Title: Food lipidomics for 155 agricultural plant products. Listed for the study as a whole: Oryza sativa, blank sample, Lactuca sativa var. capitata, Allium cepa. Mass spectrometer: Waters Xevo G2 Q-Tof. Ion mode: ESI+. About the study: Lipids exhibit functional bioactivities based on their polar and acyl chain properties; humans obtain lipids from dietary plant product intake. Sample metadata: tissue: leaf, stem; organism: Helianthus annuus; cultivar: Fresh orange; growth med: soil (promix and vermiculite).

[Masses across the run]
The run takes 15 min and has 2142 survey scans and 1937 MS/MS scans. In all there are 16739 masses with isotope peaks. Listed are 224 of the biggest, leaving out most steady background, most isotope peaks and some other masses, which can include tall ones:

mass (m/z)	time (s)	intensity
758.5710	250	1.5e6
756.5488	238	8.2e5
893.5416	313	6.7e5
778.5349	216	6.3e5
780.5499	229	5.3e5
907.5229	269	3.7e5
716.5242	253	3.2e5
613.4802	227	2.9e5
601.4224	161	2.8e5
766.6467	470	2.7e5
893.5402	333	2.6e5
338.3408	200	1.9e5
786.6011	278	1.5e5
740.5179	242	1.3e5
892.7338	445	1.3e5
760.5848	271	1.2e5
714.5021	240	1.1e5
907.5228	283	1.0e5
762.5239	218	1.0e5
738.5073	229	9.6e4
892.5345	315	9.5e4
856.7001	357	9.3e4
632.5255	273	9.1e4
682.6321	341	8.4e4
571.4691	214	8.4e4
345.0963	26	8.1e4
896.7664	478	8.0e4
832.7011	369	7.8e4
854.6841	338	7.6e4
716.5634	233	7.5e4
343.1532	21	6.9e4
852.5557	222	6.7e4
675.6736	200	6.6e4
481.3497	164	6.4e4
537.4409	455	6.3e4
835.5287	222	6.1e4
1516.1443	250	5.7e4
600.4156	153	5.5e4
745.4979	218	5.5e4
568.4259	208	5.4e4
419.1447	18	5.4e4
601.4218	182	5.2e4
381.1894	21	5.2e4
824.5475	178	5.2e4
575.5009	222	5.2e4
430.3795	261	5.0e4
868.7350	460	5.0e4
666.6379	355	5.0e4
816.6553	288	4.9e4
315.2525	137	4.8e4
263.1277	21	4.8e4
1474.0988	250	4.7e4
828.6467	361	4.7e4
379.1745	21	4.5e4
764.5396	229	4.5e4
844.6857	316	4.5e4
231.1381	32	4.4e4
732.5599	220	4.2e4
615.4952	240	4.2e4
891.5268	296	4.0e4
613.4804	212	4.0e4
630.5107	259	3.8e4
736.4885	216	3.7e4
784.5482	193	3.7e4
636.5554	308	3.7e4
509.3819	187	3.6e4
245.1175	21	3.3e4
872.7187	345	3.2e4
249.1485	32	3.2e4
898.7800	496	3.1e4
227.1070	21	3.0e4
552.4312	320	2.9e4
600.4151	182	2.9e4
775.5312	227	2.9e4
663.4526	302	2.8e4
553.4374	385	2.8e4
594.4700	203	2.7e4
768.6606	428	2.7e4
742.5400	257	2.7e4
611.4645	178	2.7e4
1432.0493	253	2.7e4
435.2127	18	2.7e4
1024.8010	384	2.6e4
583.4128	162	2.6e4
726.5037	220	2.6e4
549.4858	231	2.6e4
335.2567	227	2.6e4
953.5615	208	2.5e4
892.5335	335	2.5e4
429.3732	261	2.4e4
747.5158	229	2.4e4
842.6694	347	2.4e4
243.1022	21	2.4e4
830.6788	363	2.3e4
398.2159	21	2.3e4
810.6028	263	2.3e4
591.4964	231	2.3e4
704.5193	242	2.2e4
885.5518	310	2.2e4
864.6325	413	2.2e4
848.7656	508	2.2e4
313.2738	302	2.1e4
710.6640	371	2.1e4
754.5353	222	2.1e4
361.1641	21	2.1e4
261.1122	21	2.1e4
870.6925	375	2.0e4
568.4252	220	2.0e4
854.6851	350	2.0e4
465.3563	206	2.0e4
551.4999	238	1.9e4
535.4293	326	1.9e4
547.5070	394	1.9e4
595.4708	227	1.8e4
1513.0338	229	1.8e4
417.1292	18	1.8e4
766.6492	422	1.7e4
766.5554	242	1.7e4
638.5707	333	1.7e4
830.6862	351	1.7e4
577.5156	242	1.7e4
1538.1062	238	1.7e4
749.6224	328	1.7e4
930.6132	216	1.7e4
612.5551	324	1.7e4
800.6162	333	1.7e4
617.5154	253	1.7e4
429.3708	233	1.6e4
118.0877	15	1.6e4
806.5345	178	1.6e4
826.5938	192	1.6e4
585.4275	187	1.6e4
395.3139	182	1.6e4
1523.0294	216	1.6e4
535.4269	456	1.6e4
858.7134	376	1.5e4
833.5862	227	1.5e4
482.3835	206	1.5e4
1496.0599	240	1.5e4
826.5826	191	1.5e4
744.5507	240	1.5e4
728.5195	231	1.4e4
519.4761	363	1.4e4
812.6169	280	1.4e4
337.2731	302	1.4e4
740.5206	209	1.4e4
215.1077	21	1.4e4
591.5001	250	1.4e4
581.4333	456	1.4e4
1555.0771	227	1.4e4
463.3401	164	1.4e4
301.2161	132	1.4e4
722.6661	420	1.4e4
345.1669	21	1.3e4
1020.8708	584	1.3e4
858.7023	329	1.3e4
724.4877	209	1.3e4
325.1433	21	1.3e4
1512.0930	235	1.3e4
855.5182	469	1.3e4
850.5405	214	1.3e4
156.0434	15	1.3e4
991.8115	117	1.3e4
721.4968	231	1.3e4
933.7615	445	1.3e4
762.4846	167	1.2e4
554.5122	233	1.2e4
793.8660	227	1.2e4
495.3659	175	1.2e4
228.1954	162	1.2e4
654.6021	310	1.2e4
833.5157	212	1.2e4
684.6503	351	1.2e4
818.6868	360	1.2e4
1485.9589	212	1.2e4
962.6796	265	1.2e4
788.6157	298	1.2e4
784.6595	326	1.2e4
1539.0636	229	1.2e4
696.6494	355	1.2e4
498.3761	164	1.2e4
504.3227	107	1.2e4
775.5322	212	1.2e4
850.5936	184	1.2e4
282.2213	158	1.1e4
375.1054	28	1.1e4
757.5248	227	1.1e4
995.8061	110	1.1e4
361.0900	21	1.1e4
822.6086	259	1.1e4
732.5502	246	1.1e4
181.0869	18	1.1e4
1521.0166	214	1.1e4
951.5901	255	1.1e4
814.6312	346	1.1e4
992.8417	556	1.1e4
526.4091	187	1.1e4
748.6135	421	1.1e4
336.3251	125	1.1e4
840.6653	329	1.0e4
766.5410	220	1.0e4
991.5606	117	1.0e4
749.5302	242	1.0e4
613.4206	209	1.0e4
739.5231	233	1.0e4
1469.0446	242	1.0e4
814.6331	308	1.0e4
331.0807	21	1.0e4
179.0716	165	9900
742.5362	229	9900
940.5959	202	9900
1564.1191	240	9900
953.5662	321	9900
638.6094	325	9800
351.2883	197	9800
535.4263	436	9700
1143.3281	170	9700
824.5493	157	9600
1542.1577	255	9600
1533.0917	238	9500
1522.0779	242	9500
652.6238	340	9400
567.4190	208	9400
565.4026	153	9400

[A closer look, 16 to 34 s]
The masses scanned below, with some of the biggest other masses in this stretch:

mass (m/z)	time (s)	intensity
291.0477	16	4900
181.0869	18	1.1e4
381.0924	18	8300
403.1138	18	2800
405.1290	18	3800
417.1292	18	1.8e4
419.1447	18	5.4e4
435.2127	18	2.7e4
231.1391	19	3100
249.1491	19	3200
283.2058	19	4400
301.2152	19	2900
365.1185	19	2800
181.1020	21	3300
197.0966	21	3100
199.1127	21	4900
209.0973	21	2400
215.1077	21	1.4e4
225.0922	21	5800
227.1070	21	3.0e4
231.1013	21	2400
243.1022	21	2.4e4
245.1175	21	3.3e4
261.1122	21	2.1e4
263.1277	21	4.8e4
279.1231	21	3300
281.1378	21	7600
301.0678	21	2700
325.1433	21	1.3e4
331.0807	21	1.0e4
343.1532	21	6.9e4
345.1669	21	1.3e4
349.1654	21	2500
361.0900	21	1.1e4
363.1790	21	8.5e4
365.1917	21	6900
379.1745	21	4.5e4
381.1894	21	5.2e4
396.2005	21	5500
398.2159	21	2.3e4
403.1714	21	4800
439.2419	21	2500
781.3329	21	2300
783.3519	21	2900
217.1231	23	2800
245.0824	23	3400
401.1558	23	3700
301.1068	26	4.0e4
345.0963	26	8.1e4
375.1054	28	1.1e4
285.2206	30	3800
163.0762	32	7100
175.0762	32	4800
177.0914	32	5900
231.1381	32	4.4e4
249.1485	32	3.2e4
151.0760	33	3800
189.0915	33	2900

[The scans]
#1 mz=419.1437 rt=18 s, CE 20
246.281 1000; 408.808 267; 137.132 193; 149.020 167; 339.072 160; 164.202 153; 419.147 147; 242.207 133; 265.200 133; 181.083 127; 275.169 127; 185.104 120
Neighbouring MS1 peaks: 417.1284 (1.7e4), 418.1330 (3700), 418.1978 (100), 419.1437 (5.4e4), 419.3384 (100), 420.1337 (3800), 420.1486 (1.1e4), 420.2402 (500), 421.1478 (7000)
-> Best ion formula, uncertain: C20H28KO7+. Another ion of the same compound would help confirm this. Some main peaks are unassigned, so the spectrum may be mixed.

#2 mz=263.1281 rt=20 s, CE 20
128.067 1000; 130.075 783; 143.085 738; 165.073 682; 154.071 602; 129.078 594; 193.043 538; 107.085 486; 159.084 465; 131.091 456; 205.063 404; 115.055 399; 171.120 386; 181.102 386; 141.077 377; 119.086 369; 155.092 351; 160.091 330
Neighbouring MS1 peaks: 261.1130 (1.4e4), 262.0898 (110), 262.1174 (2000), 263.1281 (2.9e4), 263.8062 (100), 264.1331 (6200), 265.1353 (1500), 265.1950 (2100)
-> The ion is C15H19O4+. This scan alone may not settle the call. Some main peaks are unassigned, so the spectrum may be mixed.

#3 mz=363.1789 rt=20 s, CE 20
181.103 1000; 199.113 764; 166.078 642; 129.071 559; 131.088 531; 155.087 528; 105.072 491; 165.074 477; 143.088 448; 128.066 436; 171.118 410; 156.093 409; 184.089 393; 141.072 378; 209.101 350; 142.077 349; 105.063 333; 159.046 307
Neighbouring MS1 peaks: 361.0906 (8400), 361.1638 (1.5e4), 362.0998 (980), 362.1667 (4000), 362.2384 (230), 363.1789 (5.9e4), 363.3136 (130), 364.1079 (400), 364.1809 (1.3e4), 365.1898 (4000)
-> Likely formula C20H26O6 ([M+H]+, ion C20H27O6+).

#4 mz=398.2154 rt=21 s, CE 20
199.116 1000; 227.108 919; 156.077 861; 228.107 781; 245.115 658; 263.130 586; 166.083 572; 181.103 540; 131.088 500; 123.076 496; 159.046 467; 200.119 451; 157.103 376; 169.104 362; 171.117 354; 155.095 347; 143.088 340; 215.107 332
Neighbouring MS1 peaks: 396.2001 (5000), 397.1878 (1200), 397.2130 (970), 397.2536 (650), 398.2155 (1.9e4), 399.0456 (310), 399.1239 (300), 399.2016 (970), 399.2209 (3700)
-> Best ion formula, uncertain: C20H32NO7+. (p = 0.81).
Assigned peaks:
  159.046: C10H7O2+
  171.117: C13H15+
  181.103: C14H13+
  215.107: C14H15O2+
  228.107: C7H18NO7+

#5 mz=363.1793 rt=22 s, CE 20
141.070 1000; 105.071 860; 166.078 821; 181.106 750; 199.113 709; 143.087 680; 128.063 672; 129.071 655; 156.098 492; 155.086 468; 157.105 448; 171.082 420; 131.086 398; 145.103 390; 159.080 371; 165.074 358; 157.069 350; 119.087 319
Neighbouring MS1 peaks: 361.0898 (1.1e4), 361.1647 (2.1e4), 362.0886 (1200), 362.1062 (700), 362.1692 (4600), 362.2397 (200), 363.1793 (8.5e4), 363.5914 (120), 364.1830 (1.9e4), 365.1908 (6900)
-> Likely formula C20H26O6 ([M+H]+, ion C20H27O6+). (p = 0.91).
Assigned peaks:
  105.071: C8H9+
  119.087: C9H11+
  129.071: C10H9+
  131.086: C10H11+
  141.070: C11H9+
  143.087: C11H11+
  155.086: C12H11+
  159.080: C11H11O+
  171.082: C12H11O+
  181.106: C7H17O5+
  199.113: C14H15O+

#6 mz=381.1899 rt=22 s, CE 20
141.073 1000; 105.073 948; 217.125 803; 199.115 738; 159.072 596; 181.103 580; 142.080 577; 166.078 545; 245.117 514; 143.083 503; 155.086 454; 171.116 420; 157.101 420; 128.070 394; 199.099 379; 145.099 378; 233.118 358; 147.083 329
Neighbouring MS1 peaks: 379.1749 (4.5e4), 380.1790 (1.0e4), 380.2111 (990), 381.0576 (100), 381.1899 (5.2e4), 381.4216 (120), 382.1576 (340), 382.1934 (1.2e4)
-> Likely formula C20H28O7 ([M+H]+, ion C20H29O7+). Some main peaks are unassigned, so the spectrum may be mixed.

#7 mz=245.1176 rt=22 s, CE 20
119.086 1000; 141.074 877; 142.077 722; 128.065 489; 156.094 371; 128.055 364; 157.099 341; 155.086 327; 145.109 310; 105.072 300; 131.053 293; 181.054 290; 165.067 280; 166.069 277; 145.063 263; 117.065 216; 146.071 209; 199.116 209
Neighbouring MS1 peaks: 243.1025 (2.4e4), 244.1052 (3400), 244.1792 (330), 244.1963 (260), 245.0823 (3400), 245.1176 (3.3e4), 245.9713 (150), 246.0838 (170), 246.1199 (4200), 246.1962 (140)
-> Comes out with scan 6, which has this ion among its fragments, so it may be a piece formed before the scan. From this scan alone: Best ion formula, uncertain: C15H17O3+. Some main peaks are unassigned, so the spectrum may be mixed.

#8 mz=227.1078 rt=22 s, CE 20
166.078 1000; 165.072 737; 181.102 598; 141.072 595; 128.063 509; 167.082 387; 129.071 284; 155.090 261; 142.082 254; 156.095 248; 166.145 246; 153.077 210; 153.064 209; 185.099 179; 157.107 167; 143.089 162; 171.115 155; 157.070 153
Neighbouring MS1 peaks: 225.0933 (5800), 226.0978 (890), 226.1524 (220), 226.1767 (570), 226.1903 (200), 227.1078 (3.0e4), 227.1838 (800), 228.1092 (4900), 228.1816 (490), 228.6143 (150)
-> Best ion formula, uncertain: C15H15O2+. This scan alone may not settle the call. Some main peaks are unassigned, so the spectrum may be mixed.

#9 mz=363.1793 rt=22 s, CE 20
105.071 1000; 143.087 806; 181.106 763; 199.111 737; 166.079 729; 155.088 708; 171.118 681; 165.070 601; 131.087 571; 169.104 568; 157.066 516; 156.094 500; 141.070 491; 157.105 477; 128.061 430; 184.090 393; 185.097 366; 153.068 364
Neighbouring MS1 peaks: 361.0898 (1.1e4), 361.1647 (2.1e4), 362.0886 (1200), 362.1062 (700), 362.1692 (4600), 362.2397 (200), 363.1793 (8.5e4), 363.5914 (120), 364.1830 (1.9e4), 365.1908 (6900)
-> Likely formula C20H26O6 ([M+H]+, ion C20H27O6+). (p = 0.91).
Assigned peaks:
  105.071: C8H9+
  131.087: C10H11+
  141.070: C11H9+
  143.087: C11H11+
  153.068: C12H9+
  157.066: C11H9O+
  165.070: C13H9+
  171.118: C13H15+
  181.106: C7H17O5+
  185.097: C13H13O+
  199.111: C14H15O+

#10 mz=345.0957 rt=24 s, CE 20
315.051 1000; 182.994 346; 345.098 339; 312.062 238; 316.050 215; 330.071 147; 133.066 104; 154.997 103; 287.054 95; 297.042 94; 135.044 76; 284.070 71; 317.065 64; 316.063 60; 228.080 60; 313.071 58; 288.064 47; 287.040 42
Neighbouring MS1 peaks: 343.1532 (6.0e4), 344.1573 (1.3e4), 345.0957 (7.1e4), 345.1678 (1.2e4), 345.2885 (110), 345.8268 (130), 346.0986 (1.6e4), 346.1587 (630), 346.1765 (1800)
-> Level 3: C18H16O7 | [M+H]+ | Nevadensin or isomer | COc1ccc(-c2cc(=O)c3c(O)c(OC)c(O)c(OC)c3o2)cc1. Class: Phenylpropanoids and polyketides > Flavonoids.
Assigned peaks:
  133.066: C9H9O+
  135.044: C8H7O2+
  287.054: C15H11O6+ (loss of C3H6O)
  313.071: C17H13O6+ (loss of CH4O)
  315.051: C16H11O7+ (loss of C2H6)
  345.098: C18H17O7+ precursor

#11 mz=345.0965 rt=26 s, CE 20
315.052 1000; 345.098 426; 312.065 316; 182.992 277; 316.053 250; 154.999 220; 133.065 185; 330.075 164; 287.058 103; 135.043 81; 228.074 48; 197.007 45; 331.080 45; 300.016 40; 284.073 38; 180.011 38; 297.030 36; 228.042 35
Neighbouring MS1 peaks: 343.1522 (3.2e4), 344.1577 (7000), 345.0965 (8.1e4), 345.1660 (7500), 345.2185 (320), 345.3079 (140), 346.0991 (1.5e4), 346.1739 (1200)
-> [M+H]+ of Nevadensin (C18H16O7); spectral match. COc1ccc(-c2cc(=O)c3c(O)c(OC)c(O)c(OC)c3o2)cc1. Compound class: Flavonoids.
Assigned peaks:
  133.065: C9H9O+
  135.043: C8H7O2+
  287.058: C15H11O6+ (loss of C3H6O)
  315.052: C16H11O7+ (loss of C2H6)
  345.098: C18H17O7+ precursor

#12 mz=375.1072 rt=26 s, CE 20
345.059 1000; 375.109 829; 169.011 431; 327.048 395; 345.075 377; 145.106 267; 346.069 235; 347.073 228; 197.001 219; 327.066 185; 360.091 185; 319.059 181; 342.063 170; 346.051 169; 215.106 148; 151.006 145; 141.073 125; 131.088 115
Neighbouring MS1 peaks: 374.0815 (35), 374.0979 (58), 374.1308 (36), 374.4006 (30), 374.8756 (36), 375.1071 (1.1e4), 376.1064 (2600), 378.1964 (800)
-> Tentatively skullcapflavone II, COc1cccc(O)c1-c1cc(=O)c2c(O)c(OC)c(OC)c(OC)c2o1 or a related isomer (C19H18O8, [M+H]+).

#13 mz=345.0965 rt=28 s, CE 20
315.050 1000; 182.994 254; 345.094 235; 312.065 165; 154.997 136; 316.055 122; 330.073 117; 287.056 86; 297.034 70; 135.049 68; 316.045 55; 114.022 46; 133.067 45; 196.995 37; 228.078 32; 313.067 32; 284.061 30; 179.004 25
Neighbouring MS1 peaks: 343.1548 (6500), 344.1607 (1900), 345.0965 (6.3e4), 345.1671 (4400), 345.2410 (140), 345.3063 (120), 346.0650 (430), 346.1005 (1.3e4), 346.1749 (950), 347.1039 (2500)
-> [M+H]+ of C18H16O7. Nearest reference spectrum Nevadensin, COc1c(O)c(OC)c(O)c2c(=O)cc(-c3ccc(OC)cc3)oc12; the fit is partial, so an isomer is as likely. Class: Phenylpropanoids and polyketides / Flavonoids.
Assigned peaks:
  287.056: C15H11O6+ (loss of C3H6O)
  315.050: C16H11O7+ (loss of C2H6)
  345.094: C18H17O7+ precursor

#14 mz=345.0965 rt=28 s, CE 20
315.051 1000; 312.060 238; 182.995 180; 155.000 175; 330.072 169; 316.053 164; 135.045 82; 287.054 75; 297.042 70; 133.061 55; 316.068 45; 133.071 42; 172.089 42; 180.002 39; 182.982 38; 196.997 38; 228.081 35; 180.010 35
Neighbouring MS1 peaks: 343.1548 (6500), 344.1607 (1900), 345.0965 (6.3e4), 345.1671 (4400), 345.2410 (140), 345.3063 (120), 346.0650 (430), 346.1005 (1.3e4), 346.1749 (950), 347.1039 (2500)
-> Likely formula C18H16O7 ([M+H]+, ion C18H17O7+). This scan alone may not settle the call. (p = 0.72).
Assigned peaks:
  135.045: C8H7O2+
  287.054: C15H11O6+ (loss of C3H6O)
  297.042: C16H9O6+
  315.051: C16H11O7+ (loss of C2H6)
Chance of each structure for C18H16O7 [M+H]+:
  Xanthomicrol, COc1c(OC)c(O)c2c(=O)cc(-c3ccc(O)cc3)oc2c1OC: 0.22
  Nevadensin, COc1ccc(-c2cc(=O)c3c(O)c(OC)c(O)c(OC)c3o2)cc1: 0.10
  Pedunculin, COc1ccc(-c2cc(=O)c3c(O)c(OC)c(OC)c(O)c3o2)cc1: 0.03
  other: 0.65

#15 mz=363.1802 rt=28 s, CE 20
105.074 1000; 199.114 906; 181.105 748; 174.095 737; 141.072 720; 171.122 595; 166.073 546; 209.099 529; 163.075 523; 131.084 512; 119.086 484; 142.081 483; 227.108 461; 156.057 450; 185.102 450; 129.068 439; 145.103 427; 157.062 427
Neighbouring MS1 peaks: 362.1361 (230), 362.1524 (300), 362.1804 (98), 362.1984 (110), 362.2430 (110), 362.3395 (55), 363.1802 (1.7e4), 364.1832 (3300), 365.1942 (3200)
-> Likely formula C20H26O6 ([M+H]+, ion C20H27O6+). Some main peaks are unassigned, so the spectrum may be mixed.

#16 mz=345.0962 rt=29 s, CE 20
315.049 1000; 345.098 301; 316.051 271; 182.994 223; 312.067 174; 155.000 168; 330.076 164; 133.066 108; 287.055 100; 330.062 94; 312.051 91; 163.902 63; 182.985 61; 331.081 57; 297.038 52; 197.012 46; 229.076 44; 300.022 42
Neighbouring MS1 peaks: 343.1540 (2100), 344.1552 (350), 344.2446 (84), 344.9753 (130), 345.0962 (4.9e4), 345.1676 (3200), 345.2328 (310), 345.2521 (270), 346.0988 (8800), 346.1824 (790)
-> Likely formula C18H16O7 ([M+H]+, ion C18H17O7+). This scan alone may not settle the call. (p = 0.72).
Assigned peaks:
  133.066: C9H9O+
  287.055: C15H11O6+ (loss of C3H6O)
  297.038: C16H9O6+
  315.049: C16H11O7+ (loss of C2H6)
  345.098: C18H17O7+ precursor
Chance of each structure for C18H16O7 [M+H]+:
  Xanthomicrol, COc1c(OC)c(O)c2c(=O)cc(-c3ccc(O)cc3)oc2c1OC: 0.22
  Nevadensin, COc1ccc(-c2cc(=O)c3c(O)c(OC)c(O)c(OC)c3o2)cc1: 0.10
  Pedunculin, COc1ccc(-c2cc(=O)c3c(O)c(OC)c(OC)c(O)c3o2)cc1: 0.03
  other: 0.65

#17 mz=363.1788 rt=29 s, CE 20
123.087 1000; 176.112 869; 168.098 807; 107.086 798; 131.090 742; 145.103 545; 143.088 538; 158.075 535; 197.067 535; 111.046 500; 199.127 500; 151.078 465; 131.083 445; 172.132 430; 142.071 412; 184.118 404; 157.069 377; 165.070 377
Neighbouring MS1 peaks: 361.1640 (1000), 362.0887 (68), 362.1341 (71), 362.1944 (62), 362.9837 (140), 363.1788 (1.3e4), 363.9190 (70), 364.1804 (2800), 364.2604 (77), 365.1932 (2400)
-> The ion is C20H27O6+. This scan alone may not settle the call. Some main peaks are unassigned, so the spectrum may be mixed.

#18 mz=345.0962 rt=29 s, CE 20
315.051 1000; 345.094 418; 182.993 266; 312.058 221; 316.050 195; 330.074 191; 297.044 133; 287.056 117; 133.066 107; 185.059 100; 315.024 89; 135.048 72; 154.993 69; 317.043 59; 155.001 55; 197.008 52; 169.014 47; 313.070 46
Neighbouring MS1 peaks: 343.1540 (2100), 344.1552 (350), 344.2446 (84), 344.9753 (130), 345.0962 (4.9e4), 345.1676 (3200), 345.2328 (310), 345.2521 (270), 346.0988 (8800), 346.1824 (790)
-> Likely Nevadensin, COc1ccc(-c2cc(=O)c3c(O)c(OC)c(O)c(OC)c3o2)cc1 (C18H16O7, [M+H]+). (p = 0.74). Likely class: Flavonoids.
Assigned peaks:
  169.014: C7H5O5+
  185.059: C12H9O2+
  197.008: C8H5O6+
  287.056: C15H11O6+ (loss of C3H6O)
  313.070: C17H13O6+ (loss of CH4O)
  315.051: C16H11O7+ (loss of C2H6)
  345.094: C18H17O7+ precursor
Chance of each structure for C18H16O7 [M+H]+:
  Nevadensin, COc1ccc(-c2cc(=O)c3c(O)c(OC)c(O)c(OC)c3o2)cc1: 0.74
  other: 0.26

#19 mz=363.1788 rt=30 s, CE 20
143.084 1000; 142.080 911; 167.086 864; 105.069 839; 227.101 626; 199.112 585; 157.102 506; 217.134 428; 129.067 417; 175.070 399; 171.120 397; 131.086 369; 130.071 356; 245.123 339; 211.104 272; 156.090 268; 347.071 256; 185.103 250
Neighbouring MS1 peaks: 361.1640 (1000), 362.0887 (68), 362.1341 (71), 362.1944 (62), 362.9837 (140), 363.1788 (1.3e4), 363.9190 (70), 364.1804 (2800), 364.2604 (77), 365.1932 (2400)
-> The ion is C20H27O6+. This scan alone may not settle the call. Some main peaks are unassigned, so the spectrum may be mixed.

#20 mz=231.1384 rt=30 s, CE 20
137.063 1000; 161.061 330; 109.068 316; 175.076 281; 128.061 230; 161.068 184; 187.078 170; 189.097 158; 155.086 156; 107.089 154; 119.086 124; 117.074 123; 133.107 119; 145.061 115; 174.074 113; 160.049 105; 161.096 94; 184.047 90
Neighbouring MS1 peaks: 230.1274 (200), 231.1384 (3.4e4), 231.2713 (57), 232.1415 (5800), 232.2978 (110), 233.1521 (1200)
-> The ion is C15H19O2+. This scan alone may not settle the call. Some main peaks are unassigned, so the spectrum may be mixed.

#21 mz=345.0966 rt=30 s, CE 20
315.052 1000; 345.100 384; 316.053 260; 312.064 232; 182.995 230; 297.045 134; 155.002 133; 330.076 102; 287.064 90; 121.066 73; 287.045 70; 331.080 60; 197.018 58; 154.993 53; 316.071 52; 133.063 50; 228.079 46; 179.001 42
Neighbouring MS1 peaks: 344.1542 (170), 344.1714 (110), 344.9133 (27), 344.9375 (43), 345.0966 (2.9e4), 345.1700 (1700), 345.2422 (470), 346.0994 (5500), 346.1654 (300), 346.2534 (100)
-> Tentatively Nevadensin, COc1ccc(-c2cc(=O)c3c(O)c(OC)c(O)c(OC)c3o2)cc1 or a related isomer (C18H16O7, [M+H]+). (p = 0.69). Likely class: Flavonoids.
Assigned peaks:
  121.066: C8H9O+
  315.052: C16H11O7+ (loss of C2H6)
  331.080: C17H15O7+ (loss of CH2)
  345.100: C18H17O7+ precursor
Chance of each structure for C18H16O7 [M+H]+:
  Nevadensin, COc1ccc(-c2cc(=O)c3c(O)c(OC)c(O)c(OC)c3o2)cc1: 0.20
  COc1cccc(-c2cc(=O)c3c(O)c(OC)c(O)c(OC)c3o2)c1: 0.10
  Xanthomicrol, COc1c(OC)c(O)c2c(=O)cc(-c3ccc(O)cc3)oc2c1OC: 0.09
  other: 0.61

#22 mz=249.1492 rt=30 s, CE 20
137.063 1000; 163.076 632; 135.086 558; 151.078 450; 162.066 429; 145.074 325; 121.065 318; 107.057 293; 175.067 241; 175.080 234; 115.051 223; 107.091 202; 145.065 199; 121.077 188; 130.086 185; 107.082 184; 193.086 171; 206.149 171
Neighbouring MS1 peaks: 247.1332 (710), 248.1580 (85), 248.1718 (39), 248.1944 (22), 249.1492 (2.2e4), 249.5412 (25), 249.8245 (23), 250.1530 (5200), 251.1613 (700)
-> Best ion formula, uncertain: C15H21O3+. Another ion of the same compound would help confirm this. Some main peaks are unassigned, so the spectrum may be mixed.

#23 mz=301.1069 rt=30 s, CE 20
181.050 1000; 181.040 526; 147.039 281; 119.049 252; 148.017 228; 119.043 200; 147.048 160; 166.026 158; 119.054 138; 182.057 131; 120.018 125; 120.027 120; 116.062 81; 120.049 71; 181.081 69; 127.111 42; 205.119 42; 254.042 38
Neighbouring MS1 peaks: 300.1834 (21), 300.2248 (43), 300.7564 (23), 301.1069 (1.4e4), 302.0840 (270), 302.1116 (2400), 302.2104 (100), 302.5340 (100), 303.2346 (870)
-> Best ion formula, uncertain: C17H17O5+. (p = 0.68). Likely class: Flavonoids.
Assigned peaks:
  119.049: C8H7O+
  181.050: C9H9O4+
Chance of each structure for C17H16O5 [M+H]+:
  Farrerol, Cc1c(O)c(C)c2c(c1O)C(=O)CC(c1ccc(O)cc1)O2: 0.10
  other: 0.90

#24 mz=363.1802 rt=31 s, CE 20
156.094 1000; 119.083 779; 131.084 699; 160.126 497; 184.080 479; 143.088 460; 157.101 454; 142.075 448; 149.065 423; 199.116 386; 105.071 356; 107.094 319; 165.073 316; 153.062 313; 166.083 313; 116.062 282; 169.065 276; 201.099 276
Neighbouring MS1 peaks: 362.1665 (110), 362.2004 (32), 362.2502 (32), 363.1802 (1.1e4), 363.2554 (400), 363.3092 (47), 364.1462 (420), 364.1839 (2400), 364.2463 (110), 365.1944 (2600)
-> Likely formula C20H26O6 ([M+H]+, ion C20H27O6+). Some main peaks are unassigned, so the spectrum may be mixed.

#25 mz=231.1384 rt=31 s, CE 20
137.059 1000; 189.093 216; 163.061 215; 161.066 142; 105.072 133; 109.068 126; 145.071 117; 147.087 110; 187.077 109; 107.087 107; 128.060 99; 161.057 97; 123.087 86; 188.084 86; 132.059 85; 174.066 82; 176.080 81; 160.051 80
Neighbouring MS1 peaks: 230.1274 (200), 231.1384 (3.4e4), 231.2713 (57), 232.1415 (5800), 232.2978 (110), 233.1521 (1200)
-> The ion is C15H19O2+. This scan alone may not settle the call. (p = 0.90).
Assigned peaks:
  107.087: C8H11+
  137.059: C8H9O2+ (loss of C7H10)
  187.077: C12H11O2+ (loss of C3H8)
  189.093: C12H13O2+ (loss of C3H6)

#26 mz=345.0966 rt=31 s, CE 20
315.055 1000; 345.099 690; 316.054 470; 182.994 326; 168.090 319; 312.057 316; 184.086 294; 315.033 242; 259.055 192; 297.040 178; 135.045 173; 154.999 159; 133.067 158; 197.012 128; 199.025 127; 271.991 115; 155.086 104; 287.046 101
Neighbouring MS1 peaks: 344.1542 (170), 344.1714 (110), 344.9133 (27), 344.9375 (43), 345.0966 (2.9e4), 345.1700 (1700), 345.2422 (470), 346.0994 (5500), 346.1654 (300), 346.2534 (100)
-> The ion is C18H17O7+. Some main peaks are unassigned, so the spectrum may be mixed.

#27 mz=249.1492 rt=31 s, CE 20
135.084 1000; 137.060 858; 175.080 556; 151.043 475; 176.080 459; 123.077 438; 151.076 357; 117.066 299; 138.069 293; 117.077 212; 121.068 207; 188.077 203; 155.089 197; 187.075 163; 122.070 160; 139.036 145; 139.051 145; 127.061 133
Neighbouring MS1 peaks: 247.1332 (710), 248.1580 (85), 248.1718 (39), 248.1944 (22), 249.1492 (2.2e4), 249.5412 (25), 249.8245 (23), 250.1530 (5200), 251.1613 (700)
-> Best ion formula, uncertain: C15H21O3+. Another ion of the same compound would help confirm this. Some main peaks are unassigned, so the spectrum may be mixed.

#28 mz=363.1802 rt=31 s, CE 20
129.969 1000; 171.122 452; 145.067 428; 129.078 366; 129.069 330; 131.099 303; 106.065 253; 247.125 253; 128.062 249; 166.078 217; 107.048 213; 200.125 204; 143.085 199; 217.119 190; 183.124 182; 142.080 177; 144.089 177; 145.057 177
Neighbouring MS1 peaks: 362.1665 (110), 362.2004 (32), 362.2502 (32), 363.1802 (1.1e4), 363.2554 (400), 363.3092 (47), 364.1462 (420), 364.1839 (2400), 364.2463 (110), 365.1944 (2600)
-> Best ion formula, uncertain: C20H27O6+. This scan alone may not settle the call. Some main peaks are unassigned, so the spectrum may be mixed.

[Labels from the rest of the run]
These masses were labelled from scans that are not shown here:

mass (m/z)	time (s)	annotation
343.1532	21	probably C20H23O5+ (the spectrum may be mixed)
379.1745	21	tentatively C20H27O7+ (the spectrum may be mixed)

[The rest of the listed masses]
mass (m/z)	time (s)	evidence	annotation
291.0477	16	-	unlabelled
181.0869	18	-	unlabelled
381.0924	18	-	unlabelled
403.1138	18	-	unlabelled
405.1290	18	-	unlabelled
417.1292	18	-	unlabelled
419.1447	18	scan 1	tentatively C20H28KO7+ (the spectrum may be mixed)
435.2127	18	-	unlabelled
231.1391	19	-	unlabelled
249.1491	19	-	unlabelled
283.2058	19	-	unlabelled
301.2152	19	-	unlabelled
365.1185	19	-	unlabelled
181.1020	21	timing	probably an in-source fragment of the molecule that gives 398.2159 (tentatively C20H28O7)
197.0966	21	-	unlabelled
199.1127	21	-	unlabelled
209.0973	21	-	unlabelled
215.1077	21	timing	probably an in-source fragment of the molecule that gives 398.2159 (tentatively C20H28O7)
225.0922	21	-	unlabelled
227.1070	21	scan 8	tentatively C15H15O2+ (the spectrum may be mixed)
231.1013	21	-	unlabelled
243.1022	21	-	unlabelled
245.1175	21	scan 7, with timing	C15H17O3+, probably an in-source fragment of the molecule that gives 381.1894 (C20H28O7)
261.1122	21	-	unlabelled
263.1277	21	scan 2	probably C15H19O4+ (the spectrum may be mixed)
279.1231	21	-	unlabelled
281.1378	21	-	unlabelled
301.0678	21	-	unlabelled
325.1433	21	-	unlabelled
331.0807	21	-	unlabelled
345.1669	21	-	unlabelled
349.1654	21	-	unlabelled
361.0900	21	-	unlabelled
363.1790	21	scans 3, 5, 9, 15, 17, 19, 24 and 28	probably C20H26O6 [M+H]+
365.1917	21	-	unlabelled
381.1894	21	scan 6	probably C20H28O7 [M+H]+ (the spectrum may be mixed)
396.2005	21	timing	probably [M+NH4]+ of the molecule that gives 379.1745 (tentatively C20H26O7)
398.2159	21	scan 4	tentatively C20H32NO7+, which with 181.1020 and 215.1077 fits [M+NH4]+ of C20H28O7
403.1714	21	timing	probably [M+Na]+ of the molecule that gives 381.1894 (C20H28O7)
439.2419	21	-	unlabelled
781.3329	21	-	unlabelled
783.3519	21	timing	probably [2M+Na]+ of the molecule that gives 381.1894 (C20H28O7)
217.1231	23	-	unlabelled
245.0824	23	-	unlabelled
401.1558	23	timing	probably [M+Na]+ of the molecule that gives 379.1745 (tentatively C20H26O7)
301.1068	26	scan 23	tentatively C17H17O5+
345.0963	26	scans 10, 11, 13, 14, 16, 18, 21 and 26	putatively Nevadensin, C18H16O7 [M+H]+
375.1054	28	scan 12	tentatively skullcapflavone II or an isomer, C19H18O8 [M+H]+
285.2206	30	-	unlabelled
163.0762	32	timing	probably an in-source fragment of the molecule that gives 249.1485 (tentatively C15H21O3+)
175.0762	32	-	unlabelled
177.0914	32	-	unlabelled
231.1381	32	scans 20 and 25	probably C15H19O2+ (the spectrum may be mixed)
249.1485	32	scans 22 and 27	tentatively C15H21O3+ (the spectrum may be mixed)
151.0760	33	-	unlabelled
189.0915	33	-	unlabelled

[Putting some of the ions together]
- At 21 s, 4 masses probably come from one molecule, C20H28O7: 381.1894 [M+H]+, 403.1714 [M+Na]+, 783.3519 [2M+Na]+ and 245.1175 fragment.
- At 21 s, 3 masses probably come from one molecule, C20H28O7: 398.2159 [M+NH4]+, 181.1020 fragment and 215.1077 fragment.
- At 21 s, 3 masses probably come from one molecule, C20H26O7: 379.1745 [M+H]+, 401.1558 [M+Na]+ and 396.2005 [M+NH4]+.